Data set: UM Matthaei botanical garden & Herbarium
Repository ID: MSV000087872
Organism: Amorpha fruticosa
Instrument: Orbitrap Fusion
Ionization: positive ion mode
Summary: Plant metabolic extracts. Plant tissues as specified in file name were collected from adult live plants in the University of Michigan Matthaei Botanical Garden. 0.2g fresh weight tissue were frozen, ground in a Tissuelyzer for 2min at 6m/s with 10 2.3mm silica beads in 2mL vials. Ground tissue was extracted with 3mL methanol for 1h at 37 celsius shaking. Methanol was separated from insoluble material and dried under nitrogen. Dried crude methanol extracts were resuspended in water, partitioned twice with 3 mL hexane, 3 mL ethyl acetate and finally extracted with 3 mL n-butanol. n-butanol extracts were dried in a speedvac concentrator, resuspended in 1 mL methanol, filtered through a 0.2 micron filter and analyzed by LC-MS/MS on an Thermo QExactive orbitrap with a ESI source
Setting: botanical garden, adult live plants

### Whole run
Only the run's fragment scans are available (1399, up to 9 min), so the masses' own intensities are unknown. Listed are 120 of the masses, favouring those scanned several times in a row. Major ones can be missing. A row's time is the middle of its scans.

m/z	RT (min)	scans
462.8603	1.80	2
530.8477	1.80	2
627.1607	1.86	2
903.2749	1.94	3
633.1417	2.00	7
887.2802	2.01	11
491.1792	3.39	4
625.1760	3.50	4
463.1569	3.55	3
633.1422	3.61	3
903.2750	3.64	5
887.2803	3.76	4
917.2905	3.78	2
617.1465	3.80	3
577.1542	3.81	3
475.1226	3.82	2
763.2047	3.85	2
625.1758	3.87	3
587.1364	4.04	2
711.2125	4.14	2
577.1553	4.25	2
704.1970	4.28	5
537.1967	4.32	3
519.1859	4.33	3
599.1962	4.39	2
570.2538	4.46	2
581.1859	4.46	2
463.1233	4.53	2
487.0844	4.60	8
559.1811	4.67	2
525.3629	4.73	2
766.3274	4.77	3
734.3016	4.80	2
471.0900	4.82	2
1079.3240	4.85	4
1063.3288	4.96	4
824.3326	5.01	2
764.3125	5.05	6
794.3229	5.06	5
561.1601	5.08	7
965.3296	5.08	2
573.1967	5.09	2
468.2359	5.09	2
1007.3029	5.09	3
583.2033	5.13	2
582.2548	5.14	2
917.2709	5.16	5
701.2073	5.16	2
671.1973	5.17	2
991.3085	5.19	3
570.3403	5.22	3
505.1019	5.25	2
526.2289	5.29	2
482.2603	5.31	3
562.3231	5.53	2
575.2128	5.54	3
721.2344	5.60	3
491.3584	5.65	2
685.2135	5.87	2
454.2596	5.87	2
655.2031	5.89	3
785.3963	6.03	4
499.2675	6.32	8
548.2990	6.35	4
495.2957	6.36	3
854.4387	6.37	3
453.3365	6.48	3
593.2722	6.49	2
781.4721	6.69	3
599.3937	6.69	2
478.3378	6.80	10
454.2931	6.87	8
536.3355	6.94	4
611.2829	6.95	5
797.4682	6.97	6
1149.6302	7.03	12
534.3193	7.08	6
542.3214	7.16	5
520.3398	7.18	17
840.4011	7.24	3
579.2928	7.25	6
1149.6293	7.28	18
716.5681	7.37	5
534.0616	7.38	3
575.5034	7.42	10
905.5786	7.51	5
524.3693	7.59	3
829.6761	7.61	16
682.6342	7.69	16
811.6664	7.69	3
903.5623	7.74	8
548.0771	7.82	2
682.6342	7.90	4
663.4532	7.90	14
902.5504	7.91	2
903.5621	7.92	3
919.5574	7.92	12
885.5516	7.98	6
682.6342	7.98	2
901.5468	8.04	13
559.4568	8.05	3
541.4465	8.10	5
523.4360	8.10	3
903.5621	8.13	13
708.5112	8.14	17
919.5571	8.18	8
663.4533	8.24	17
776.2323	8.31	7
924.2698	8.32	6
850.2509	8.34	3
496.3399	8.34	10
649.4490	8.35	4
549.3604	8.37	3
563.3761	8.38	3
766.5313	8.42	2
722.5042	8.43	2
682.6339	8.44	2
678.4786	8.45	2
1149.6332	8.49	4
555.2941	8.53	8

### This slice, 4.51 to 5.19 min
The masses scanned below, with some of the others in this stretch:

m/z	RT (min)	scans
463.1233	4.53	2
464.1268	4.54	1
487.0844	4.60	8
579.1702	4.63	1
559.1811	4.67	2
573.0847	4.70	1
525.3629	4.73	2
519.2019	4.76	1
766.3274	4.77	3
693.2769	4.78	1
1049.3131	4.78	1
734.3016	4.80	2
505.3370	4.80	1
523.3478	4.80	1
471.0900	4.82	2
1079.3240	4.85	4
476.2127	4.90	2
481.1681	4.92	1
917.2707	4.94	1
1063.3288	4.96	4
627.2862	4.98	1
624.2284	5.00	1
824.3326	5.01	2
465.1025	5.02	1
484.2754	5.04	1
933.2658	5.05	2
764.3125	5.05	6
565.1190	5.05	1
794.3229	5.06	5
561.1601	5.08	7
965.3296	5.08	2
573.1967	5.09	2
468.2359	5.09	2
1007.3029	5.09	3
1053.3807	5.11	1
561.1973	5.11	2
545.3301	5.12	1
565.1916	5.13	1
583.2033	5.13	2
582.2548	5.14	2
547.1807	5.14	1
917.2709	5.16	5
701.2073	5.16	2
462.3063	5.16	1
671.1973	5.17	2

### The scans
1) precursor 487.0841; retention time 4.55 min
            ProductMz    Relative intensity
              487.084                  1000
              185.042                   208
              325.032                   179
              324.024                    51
Tentatively Hyperoside, O=c1c(OC2OC(CO)C(O)C(O)C2O)c(-c2ccc(O)c(O)c2)oc2cc(O)cc(O)c12 or a related isomer (C21H20O12, [M+Na]+). Estimated probability 0.65. Class: Flavonoids.
Peak assignments: 185.042 C6H10NaO5+; 324.024 C15H9NaO7+•; 325.032 C15H10NaO7+; 487.084 C21H20NaO12+ precursor

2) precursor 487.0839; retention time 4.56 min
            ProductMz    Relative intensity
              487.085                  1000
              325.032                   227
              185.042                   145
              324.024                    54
Tentatively Hyperoside, O=c1c(OC2OC(CO)C(O)C(O)C2O)c(-c2ccc(O)c(O)c2)oc2cc(O)cc(O)c12 or a related isomer (C21H20O12, [M+Na]+). Estimated probability 0.65.
Peak assignments: 185.042 C6H10NaO5+; 324.024 C15H9NaO7+•; 325.032 C15H10NaO7+; 487.085 C21H20NaO12+ precursor

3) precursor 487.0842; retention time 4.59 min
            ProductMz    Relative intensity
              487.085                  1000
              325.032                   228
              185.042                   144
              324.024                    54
Tentatively Hyperoside, O=c1c(OC2OC(CO)C(O)C(O)C2O)c(-c2ccc(O)c(O)c2)oc2cc(O)cc(O)c12 or a related isomer (C21H20O12, [M+Na]+). Estimated probability 0.65. Class: Flavonoids.
Peak assignments: 185.042 C6H10NaO5+; 324.024 C15H9NaO7+•; 325.032 C15H10NaO7+; 487.085 C21H20NaO12+ precursor

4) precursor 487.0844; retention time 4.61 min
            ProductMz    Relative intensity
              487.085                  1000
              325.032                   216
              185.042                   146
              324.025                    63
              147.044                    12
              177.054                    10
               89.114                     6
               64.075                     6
Tentatively Hyperoside, O=c1c(OC2OC(CO)C(O)C(O)C2O)c(-c2ccc(O)c(O)c2)oc2cc(O)cc(O)c12 or a related isomer (C21H20O12, [M+Na]+). Estimated probability 0.65.
Peak assignments: 147.044 C9H7O2+; 177.054 C10H9O3+; 185.042 C6H10NaO5+; 324.025 C15H9NaO7+•; 325.032 C15H10NaO7+; 487.085 C21H20NaO12+ precursor

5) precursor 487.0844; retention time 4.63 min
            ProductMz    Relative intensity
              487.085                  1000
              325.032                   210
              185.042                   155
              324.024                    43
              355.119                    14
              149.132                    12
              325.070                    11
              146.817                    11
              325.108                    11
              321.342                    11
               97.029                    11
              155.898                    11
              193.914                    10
Tentatively Hyperoside, O=c1c(OC2OC(CO)C(O)C(O)C2O)c(-c2ccc(O)c(O)c2)oc2cc(O)cc(O)c12 or a related isomer (C21H20O12, [M+Na]+). Estimated probability 0.64. Class: Flavonoids.
Peak assignments: 97.029 C5H5O2+; 185.042 C6H10NaO5+; 324.024 C15H9NaO7+•; 325.032 C15H10NaO7+; 325.070 C16H14NaO6+; 325.108 C19H17O5+; 487.085 C21H20NaO12+ precursor

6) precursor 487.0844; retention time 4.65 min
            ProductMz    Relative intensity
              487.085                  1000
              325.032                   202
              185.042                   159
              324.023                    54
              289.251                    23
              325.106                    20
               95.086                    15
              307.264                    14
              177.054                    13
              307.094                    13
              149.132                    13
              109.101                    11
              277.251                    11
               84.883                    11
Tentatively Hyperoside, O=c1c(OC2OC(CO)C(O)C(O)C2O)c(-c2ccc(O)c(O)c2)oc2cc(O)cc(O)c12 or a related isomer (C21H20O12, [M+Na]+). Estimated probability 0.63. Class: Flavonoids.
Peak assignments: 95.086 C7H11+; 109.101 C8H13+; 177.054 C10H9O3+; 185.042 C6H10NaO5+; 307.094 C17H16NaO4+; 325.032 C15H10NaO7+; 325.106 C17H18NaO5+; 487.085 C21H20NaO12+ precursor

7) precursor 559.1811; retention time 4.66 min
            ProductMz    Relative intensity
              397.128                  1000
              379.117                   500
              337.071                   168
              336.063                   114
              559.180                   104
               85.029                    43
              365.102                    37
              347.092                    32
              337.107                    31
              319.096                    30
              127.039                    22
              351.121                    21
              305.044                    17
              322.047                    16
Ion formula probably C28H31O12+. Estimated probability 0.82.
Peak assignments: 85.029 C4H5O2+; 336.063 C19H12O6+•; 337.071 C19H13O6+; 379.117 C22H19O6+; 397.128 C22H21O7+; 559.180 C28H31O12+ precursor

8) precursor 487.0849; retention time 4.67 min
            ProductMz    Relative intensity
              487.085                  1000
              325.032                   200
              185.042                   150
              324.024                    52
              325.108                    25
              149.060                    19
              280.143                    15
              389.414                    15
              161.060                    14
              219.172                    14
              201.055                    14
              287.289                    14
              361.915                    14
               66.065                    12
Tentatively Hyperoside, O=c1c(OC2OC(CO)C(O)C(O)C2O)c(-c2ccc(O)c(O)c2)oc2cc(O)cc(O)c12 or a related isomer (C21H20O12, [M+Na]+). Estimated probability 0.63. Class: Flavonoids.
Peak assignments: 149.060 C9H9O2+; 161.060 C10H9O2+; 185.042 C6H10NaO5+; 201.055 C12H9O3+; 324.024 C15H9NaO7+•; 325.032 C15H10NaO7+; 325.108 C19H17O5+; 487.085 C21H20NaO12+ precursor

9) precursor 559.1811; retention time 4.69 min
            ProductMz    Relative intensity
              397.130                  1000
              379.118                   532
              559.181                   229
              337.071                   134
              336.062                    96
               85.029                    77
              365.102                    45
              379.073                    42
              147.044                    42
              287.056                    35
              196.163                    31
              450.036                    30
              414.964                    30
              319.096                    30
Ion formula probably C28H31O12+. Estimated probability 0.82.
Peak assignments: 85.029 C4H5O2+; 147.044 C9H7O2+; 337.071 C19H13O6+; 365.102 C21H17O6+; 379.118 C22H19O6+; 397.130 C22H21O7+; 559.181 C28H31O12+ precursor

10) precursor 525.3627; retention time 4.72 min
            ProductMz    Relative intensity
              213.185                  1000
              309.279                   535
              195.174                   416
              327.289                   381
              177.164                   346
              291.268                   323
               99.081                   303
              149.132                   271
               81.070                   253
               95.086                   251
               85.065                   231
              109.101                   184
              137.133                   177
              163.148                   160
Ion C26H53O10+, likely [M+H]+ of C26H52O10; structure open. Estimated probability 0.93. Class: Fatty Acyls.
Peak assignments: 81.070 C6H9+; 85.065 C5H9O+; 95.086 C7H11+; 99.081 C6H11O+; 109.101 C8H13+; 137.133 C10H17+; 149.132 C11H17+; 163.148 C12H19+; 177.164 C13H21+; 195.174 C13H23O+; 213.185 C13H25O2+; 327.289 C20H39O3+

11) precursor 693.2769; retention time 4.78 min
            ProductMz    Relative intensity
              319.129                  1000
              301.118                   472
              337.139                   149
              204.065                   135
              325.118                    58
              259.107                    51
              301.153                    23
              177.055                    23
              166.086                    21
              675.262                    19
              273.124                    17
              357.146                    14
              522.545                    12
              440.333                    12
Ion formula probably C35H41N4O11+. Estimated probability 0.74. Class: Tetrapyrroles and derivatives.
Peak assignments: 204.065 C11H10NO3+; 301.118 C16H17N2O4+; 319.129 C16H19N2O5+; 325.118 C18H17N2O4+

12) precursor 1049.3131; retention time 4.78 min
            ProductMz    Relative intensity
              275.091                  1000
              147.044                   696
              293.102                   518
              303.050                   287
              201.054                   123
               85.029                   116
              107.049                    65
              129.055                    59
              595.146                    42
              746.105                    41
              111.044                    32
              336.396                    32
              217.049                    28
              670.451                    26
Ion C48H57O26+, likely [M+H]+ of C48H56O26; structure open. Estimated probability 1.00. Class: Flavonoids.
Ranked candidates for C48H56O26 [M+H]+: CC1OC(OCC2OC(Oc3c(-c4ccc(O)c(O)c4)oc4cc(OC5OC(C)C(O)C(O)C5O)cc(O)c4c3=O)C(OC3OC(C)C(O)C(O)C3O)C(O)C2OC(=O)C=Cc2ccc(O)cc2)C(O)C(O)C1O 7%; CC1OC(OCC2OC(Oc3c(-c4ccc(O)c(O)c4)oc4cc(OC5OC(C)C(O)C(O)C5OC(=O)C=Cc5ccc(O)cc5)cc(O)c4c3=O)C(OC3OC(C)C(O)C(O)C3O)C(O)C2O)C(O)C(O)C1O (in silico) 4%; CC1OC(OCC2OC(Oc3c(-c4ccc(O)c(O)c4)oc4cc(OC5OC(C)C(O)C(O)C5O)cc(O)c4c3=O)C(OC3OC(C)C(OC(=O)C=Cc4ccc(O)cc4)C(O)C3O)C(O)C2O)C(O)C(O)C1O 3%; CC1OC(OC2C(Oc3c(-c4ccc(O)c(O)c4)oc4cc(O)cc(O)c4c3=O)OC(COC3OC(C)C(O)C(OC4OC(C)C(O)C(O)C4O)C3OC(=O)C=Cc3ccc(O)cc3)C(O)C2O)C(O)C(O)C1O (in silico) 3%; none of these 83%
Peak assignments: 85.029 C4H5O2+; 107.049 C7H7O+; 129.055 C6H9O3+; 147.044 C9H7O2+; 201.054 C12H9O3+; 275.091 C15H15O5+; 293.102 C15H17O6+; 303.050 C15H11O7+; 595.146 C30H27O13+

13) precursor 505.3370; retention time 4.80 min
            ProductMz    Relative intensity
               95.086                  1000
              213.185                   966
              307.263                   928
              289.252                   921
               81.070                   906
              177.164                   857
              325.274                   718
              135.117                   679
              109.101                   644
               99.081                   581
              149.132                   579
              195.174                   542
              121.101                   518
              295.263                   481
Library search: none. Candidate ion formulas, none certain: C26H49O9+ 0.80. If right, neutral C26H48O9, [M+H]+. Assuming C26H49O9+: assigned product ions: 325.274 C20H37O3+, 307.263 C20H35O2+, 295.263 C19H35O2+, 213.185 C13H25O2+, 195.174 C13H23O+, 177.164 C13H21+, 149.132 C11H17+, 135.117 C10H15+, 121.101 C9H13+, 109.101 C8H13+, 99.081 C6H11O+, 95.086 C7H11+, 81.070 C6H9+. Mass differences fit C6H12O6 to 325.274.

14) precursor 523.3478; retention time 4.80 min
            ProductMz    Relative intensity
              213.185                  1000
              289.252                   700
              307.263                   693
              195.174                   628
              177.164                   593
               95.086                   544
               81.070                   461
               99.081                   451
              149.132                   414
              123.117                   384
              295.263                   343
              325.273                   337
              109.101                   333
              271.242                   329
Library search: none. Formula: undetermined. Low-mass fragments fit 149.132 C11H17+, 123.117 C9H15+, 109.101 C8H13+, 99.081 C6H11O+, 95.086 C7H11+, 81.070 C6H9+.

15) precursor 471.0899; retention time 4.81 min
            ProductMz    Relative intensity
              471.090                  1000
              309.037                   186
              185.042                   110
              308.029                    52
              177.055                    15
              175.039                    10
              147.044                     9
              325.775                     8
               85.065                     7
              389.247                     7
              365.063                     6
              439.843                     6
[M+Na]+ of C21H20O11; probably Kaempferol-3-O-glucoside, O=c1c(OC2OC(CO)C(O)C(O)C2O)c(-c2ccc(O)cc2)oc2cc(O)cc(O)c12 or a near isomer. Estimated probability 0.80. Class: Flavonoids.
Peak assignments: 147.044 C9H7O2+; 175.039 C10H7O3+; 177.055 C10H9O3+; 185.042 C6H10NaO5+; 308.029 C15H9NaO6+•; 309.037 C15H10NaO6+; 471.090 C21H20NaO11+ precursor

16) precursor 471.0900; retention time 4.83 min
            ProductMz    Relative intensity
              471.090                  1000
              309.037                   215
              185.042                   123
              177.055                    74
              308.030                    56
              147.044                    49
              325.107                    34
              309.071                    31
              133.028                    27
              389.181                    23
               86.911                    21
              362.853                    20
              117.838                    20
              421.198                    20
Tentatively Kaempferol-3-O-glucoside, O=c1c(OC2OC(CO)C(O)C(O)C2O)c(-c2ccc(O)cc2)oc2cc(O)cc(O)c12 or a related isomer (C21H20O11, [M+Na]+). Estimated probability 0.55.
Ranked candidates for C21H20O11 [M+Na]+: Kaempferol-3-O-glucoside, O=c1c(OC2OC(CO)C(O)C(O)C2O)c(-c2ccc(O)cc2)oc2cc(O)cc(O)c12 23%; none of these 77%
Peak assignments: 133.028 C8H5O2+; 147.044 C9H7O2+; 177.055 C10H9O3+; 185.042 C6H10NaO5+; 308.030 C15H9NaO6+•; 309.037 C15H10NaO6+; 325.107 C19H17O5+; 471.090 C21H20NaO11+ precursor

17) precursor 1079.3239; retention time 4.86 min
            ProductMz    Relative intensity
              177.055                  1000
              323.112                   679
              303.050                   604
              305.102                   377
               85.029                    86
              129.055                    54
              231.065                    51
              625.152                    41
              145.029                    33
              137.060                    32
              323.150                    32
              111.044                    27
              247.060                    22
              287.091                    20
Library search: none. Formula: undetermined. Low-mass fragments fit 129.055 C6H9O3+, 85.029 C4H5O2+.

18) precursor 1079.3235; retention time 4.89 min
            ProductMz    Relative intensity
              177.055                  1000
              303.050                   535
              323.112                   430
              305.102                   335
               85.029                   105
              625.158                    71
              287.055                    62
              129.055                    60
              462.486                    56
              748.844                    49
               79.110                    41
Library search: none. Formula: undetermined. Low-mass fragments fit 129.055 C6H9O3+, 85.029 C4H5O2+.

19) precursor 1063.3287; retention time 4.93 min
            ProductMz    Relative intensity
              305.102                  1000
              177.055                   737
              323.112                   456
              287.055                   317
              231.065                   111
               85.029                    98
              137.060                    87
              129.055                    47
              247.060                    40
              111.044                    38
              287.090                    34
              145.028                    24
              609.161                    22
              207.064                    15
The ion is C49H59O26+. Estimated probability 0.99. Class: Flavonoids.
Peak assignments: 85.029 C4H5O2+; 129.055 C6H9O3+; 137.060 C8H9O2+; 177.055 C10H9O3+; 231.065 C13H11O4+; 287.055 C15H11O6+; 305.102 C16H17O6+; 323.112 C16H19O7+

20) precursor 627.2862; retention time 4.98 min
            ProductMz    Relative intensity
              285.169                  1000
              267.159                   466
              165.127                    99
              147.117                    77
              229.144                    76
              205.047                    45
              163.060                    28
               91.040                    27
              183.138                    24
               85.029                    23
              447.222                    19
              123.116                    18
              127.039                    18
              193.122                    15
The ion is C27H47O16+. Estimated probability 0.96.
Peak assignments: 147.117 C11H15+; 165.127 C11H17O+; 229.144 C12H21O4+; 267.159 C15H23O4+; 285.169 C15H25O5+

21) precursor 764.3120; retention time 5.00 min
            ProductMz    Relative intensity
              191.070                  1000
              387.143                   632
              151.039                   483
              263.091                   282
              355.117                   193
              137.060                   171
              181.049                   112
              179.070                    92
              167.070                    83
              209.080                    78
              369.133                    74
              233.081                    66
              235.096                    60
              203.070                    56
Tentatively COc1cc(C2OC(c3cc(OC)c(OC(CO)C(O)c4ccc(OC5OC(CO)C(O)C(O)C5O)c(OC)c4)c(OC)c3)C3COCC23)ccc1O or a related isomer (C37H46O16, [M+NH4]+). Estimated probability 0.52.
Peak assignments: 137.060 C8H9O2+; 151.039 C8H7O3+; 167.070 C9H11O3+; 179.070 C10H11O3+; 181.049 C9H9O4+; 191.070 C11H11O3+; 203.070 C12H11O3+; 209.080 C11H13O4+; 233.081 C13H13O4+; 235.096 C13H15O4+; 263.091 C14H15O5+; 369.133 C21H21O6+; 387.143 C21H23O7+

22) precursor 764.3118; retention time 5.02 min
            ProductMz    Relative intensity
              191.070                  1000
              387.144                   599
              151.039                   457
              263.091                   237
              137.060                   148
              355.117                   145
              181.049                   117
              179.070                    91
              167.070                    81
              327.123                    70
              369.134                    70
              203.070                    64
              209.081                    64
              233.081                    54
Tentatively COc1cc(C2OC(c3cc(OC)c(OC(CO)C(O)c4ccc(OC5OC(CO)C(O)C(O)C5O)c(OC)c4)c(OC)c3)C3COCC23)ccc1O or a related isomer (C37H46O16, [M+NH4]+). Estimated probability 0.52. Class: Lignan glycosides.
Peak assignments: 137.060 C8H9O2+; 151.039 C8H7O3+; 167.070 C9H11O3+; 179.070 C10H11O3+; 181.049 C9H9O4+; 191.070 C11H11O3+; 203.070 C12H11O3+; 209.081 C11H13O4+; 233.081 C13H13O4+; 327.123 C19H19O5+; 369.134 C21H21O6+; 387.144 C21H23O7+

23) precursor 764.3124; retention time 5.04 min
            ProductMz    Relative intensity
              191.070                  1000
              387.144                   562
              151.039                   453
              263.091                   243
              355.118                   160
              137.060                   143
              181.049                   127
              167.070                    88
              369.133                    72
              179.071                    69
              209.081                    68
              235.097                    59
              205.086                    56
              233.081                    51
Tentatively COc1cc(C2OC(c3cc(OC)c(OC(CO)C(O)c4ccc(OC5OC(CO)C(O)C(O)C5O)c(OC)c4)c(OC)c3)C3COCC23)ccc1O or a related isomer (C37H46O16, [M+NH4]+). Estimated probability 0.52. Class: Lignan glycosides.
Peak assignments: 137.060 C8H9O2+; 151.039 C8H7O3+; 167.070 C9H11O3+; 179.071 C10H11O3+; 181.049 C9H9O4+; 191.070 C11H11O3+; 205.086 C12H13O3+; 209.081 C11H13O4+; 233.081 C13H13O4+; 235.097 C13H15O4+; 263.091 C14H15O5+; 355.118 C20H19O6+; 369.133 C21H21O6+; 387.144 C21H23O7+

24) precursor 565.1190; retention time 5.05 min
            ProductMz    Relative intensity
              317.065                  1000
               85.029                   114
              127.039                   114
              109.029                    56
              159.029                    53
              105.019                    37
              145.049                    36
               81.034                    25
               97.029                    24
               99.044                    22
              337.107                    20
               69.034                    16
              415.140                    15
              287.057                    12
[M+H]+ of C25H24O15: Isorhamnetin 3-(6''-malonylglucoside), COc1cc(-c2oc3cc(O)cc(O)c3c(=O)c2OC2OC(COC(=O)CC(=O)O)C(O)C(O)C2O)ccc1O, or an isomer much like it. Estimated probability 0.92.
Ranked candidates for C25H24O15 [M+H]+: Isorhamnetin 3-(6''-malonylglucoside), COc1cc(-c2oc3cc(O)cc(O)c3c(=O)c2OC2OC(COC(=O)CC(=O)O)C(O)C(O)C2O)ccc1O 36%; none of these 64%
Peak assignments: 85.029 C4H5O2+; 109.029 C6H5O2+; 127.039 C6H7O3+; 159.029 C6H7O5+; 317.065 C16H13O7+

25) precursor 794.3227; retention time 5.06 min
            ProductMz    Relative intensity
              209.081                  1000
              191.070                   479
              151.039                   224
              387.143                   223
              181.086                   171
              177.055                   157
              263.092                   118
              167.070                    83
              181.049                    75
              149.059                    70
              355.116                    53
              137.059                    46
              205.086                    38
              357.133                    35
Tentatively COc1cc(C(O)C(CO)Oc2c(OC)cc(C3OC(c4cc(OC)c(O)c(OC)c4)C4COCC34)cc2OC)ccc1OC1OC(CO)C(O)C(O)C1O or a related isomer (C38H48O17, [M+NH4]+). Estimated probability 0.52. Class: Lignan glycosides.
Peak assignments: 137.059 C8H9O2+; 149.059 C9H9O2+; 151.039 C8H7O3+; 167.070 C9H11O3+; 177.055 C10H9O3+; 181.049 C9H9O4+; 181.086 C10H13O3+; 191.070 C11H11O3+; 209.081 C11H13O4+; 263.092 C14H15O5+

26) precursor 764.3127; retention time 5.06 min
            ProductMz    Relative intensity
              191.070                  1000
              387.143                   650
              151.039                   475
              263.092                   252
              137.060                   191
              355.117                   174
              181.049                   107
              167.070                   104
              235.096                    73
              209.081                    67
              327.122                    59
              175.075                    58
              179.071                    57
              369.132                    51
Tentatively COc1cc(C2OC(c3cc(OC)c(OC(CO)C(O)c4ccc(OC5OC(CO)C(O)C(O)C5O)c(OC)c4)c(OC)c3)C3COCC23)ccc1O or a related isomer (C37H46O16, [M+NH4]+). Estimated probability 0.52. Class: Lignan glycosides.
Peak assignments: 137.060 C8H9O2+; 151.039 C8H7O3+; 167.070 C9H11O3+; 175.075 C11H11O2+; 179.071 C10H11O3+; 181.049 C9H9O4+; 191.070 C11H11O3+; 209.081 C11H13O4+; 235.096 C13H15O4+; 263.092 C14H15O5+; 327.122 C19H19O5+; 355.117 C20H19O6+

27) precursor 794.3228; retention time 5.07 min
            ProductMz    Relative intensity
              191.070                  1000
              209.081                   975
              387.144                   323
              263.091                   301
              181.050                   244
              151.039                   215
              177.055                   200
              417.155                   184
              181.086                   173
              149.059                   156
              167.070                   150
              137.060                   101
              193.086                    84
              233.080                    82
Tentatively COc1cc(C(O)C(CO)Oc2c(OC)cc(C3OC(c4cc(OC)c(O)c(OC)c4)C4COCC34)cc2OC)ccc1OC1OC(CO)C(O)C(O)C1O or a related isomer (C38H48O17, [M+NH4]+). Estimated probability 0.52. Class: Lignan glycosides.
Peak assignments: 137.060 C8H9O2+; 149.059 C9H9O2+; 151.039 C8H7O3+; 167.070 C9H11O3+; 177.055 C10H9O3+; 181.050 C9H9O4+; 181.086 C10H13O3+; 191.070 C11H11O3+; 193.086 C11H13O3+; 209.081 C11H13O4+; 263.091 C14H15O5+; 387.144 C21H23O7+; 417.155 C22H25O8+

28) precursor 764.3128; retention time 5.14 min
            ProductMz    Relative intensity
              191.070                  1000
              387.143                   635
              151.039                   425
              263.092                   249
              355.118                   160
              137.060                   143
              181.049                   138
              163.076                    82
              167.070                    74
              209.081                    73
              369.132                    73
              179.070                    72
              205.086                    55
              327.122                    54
Tentatively COc1cc(C2OC(c3cc(OC)c(OC(CO)C(O)c4ccc(OC5OC(CO)C(O)C(O)C5O)c(OC)c4)c(OC)c3)C3COCC23)ccc1O or a related isomer (C37H46O16, [M+NH4]+). Estimated probability 0.52.
Peak assignments: 137.060 C8H9O2+; 151.039 C8H7O3+; 163.076 C10H11O2+; 167.070 C9H11O3+; 179.070 C10H11O3+; 181.049 C9H9O4+; 191.070 C11H11O3+; 205.086 C12H13O3+; 209.081 C11H13O4+; 263.092 C14H15O5+; 355.118 C20H19O6+; 387.143 C21H23O7+

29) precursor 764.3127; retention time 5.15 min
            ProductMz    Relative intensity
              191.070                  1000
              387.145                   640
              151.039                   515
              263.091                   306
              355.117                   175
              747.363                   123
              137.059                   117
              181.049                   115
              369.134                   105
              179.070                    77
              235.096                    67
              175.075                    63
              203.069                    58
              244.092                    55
Tentatively COc1cc(C2OC(c3cc(OC)c(OC(CO)C(O)c4ccc(OC5OC(CO)C(O)C(O)C5O)c(OC)c4)c(OC)c3)C3COCC23)ccc1O or a related isomer (C37H46O16, [M+NH4]+). Estimated probability 0.52. Class: Lignan glycosides.
Peak assignments: 137.059 C8H9O2+; 151.039 C8H7O3+; 179.070 C10H11O3+; 181.049 C9H9O4+; 191.070 C11H11O3+; 235.096 C13H15O4+; 263.091 C14H15O5+; 369.134 C21H21O6+; 387.145 C21H23O7+

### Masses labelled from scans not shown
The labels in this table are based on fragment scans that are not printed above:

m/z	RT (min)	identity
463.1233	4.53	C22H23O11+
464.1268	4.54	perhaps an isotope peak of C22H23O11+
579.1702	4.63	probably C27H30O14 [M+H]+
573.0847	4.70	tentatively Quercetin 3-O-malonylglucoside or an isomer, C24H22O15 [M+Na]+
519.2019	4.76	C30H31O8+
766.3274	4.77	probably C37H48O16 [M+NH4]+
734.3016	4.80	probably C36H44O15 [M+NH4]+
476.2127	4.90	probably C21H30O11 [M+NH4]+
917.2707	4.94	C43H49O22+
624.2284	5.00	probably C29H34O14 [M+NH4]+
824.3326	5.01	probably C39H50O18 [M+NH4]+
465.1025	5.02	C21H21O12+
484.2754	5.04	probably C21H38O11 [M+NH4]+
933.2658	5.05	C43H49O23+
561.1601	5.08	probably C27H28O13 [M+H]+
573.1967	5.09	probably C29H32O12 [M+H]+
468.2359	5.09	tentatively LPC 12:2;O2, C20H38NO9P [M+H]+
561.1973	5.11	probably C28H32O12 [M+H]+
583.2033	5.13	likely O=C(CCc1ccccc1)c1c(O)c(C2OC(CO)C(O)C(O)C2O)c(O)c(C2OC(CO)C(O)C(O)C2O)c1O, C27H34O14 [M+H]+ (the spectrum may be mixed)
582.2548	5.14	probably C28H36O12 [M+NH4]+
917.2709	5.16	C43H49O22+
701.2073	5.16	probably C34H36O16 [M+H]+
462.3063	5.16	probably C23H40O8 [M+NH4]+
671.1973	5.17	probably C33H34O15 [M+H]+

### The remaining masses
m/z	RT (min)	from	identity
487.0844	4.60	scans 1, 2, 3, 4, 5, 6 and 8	tentatively Hyperoside or an isomer, C21H20O12 [M+Na]+
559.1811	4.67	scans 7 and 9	tentatively C28H31O12+
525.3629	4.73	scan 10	probably C26H52O10 [M+H]+
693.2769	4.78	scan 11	tentatively C35H41N4O11+
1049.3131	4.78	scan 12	probably C48H56O26 [M+H]+
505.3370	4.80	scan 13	no label
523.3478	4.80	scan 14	no label
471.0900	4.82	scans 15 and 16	likely Kaempferol-3-O-glucoside or an isomer, C21H20O11 [M+Na]+
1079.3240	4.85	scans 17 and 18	no label
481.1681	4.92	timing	probably [M+Na]+ of the molecule that gives 476.2127 (C21H30O11)
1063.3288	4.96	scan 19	C49H59O26+
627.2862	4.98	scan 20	C27H47O16+
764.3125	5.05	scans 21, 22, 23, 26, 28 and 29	tentatively COc1cc(C2OC(c3cc(OC)c(OC(CO)C(O)c4ccc(OC5OC(CO)C(O)C(O)C5O)c(OC)c4)c(OC)c3)C3COCC23)ccc1O or an isomer, C37H46O16 [M+NH4]+
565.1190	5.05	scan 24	Isorhamnetin 3-(6''-malonylglucoside) or an isomer, C25H24O15 [M+H]+
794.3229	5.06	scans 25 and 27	tentatively COc1cc(C(O)C(CO)Oc2c(OC)cc(C3OC(c4cc(OC)c(O)c(OC)c4)C4COCC34)cc2OC)ccc1OC1OC(CO)C(O)C(O)C1O or an isomer, C38H48O17 [M+NH4]+
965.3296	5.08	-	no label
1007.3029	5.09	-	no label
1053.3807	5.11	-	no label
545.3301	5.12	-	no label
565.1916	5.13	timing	probably [M+H-H2O]+ of the molecule that gives 583.2033 (C27H34O14)
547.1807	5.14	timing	probably [M+H-2H2O]+ of the molecule that gives 583.2033 (C27H34O14)

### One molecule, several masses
- At 4.90 min, 2 masses probably come from one molecule, C21H30O11: 476.2127 [M+NH4]+ and 481.1681 [M+Na]+.
- At 5.13 min, 3 masses probably come from one molecule, likely O=C(CCc1ccccc1)c1c(O)c(C2OC(CO)C(O)C(O)C2O)c(O)c(C2OC(CO)C(O)C(O)C2O)c1O (C27H34O14): 583.2033 [M+H]+, 565.1916 [M+H-H2O]+ and 547.1807 [M+H-2H2O]+.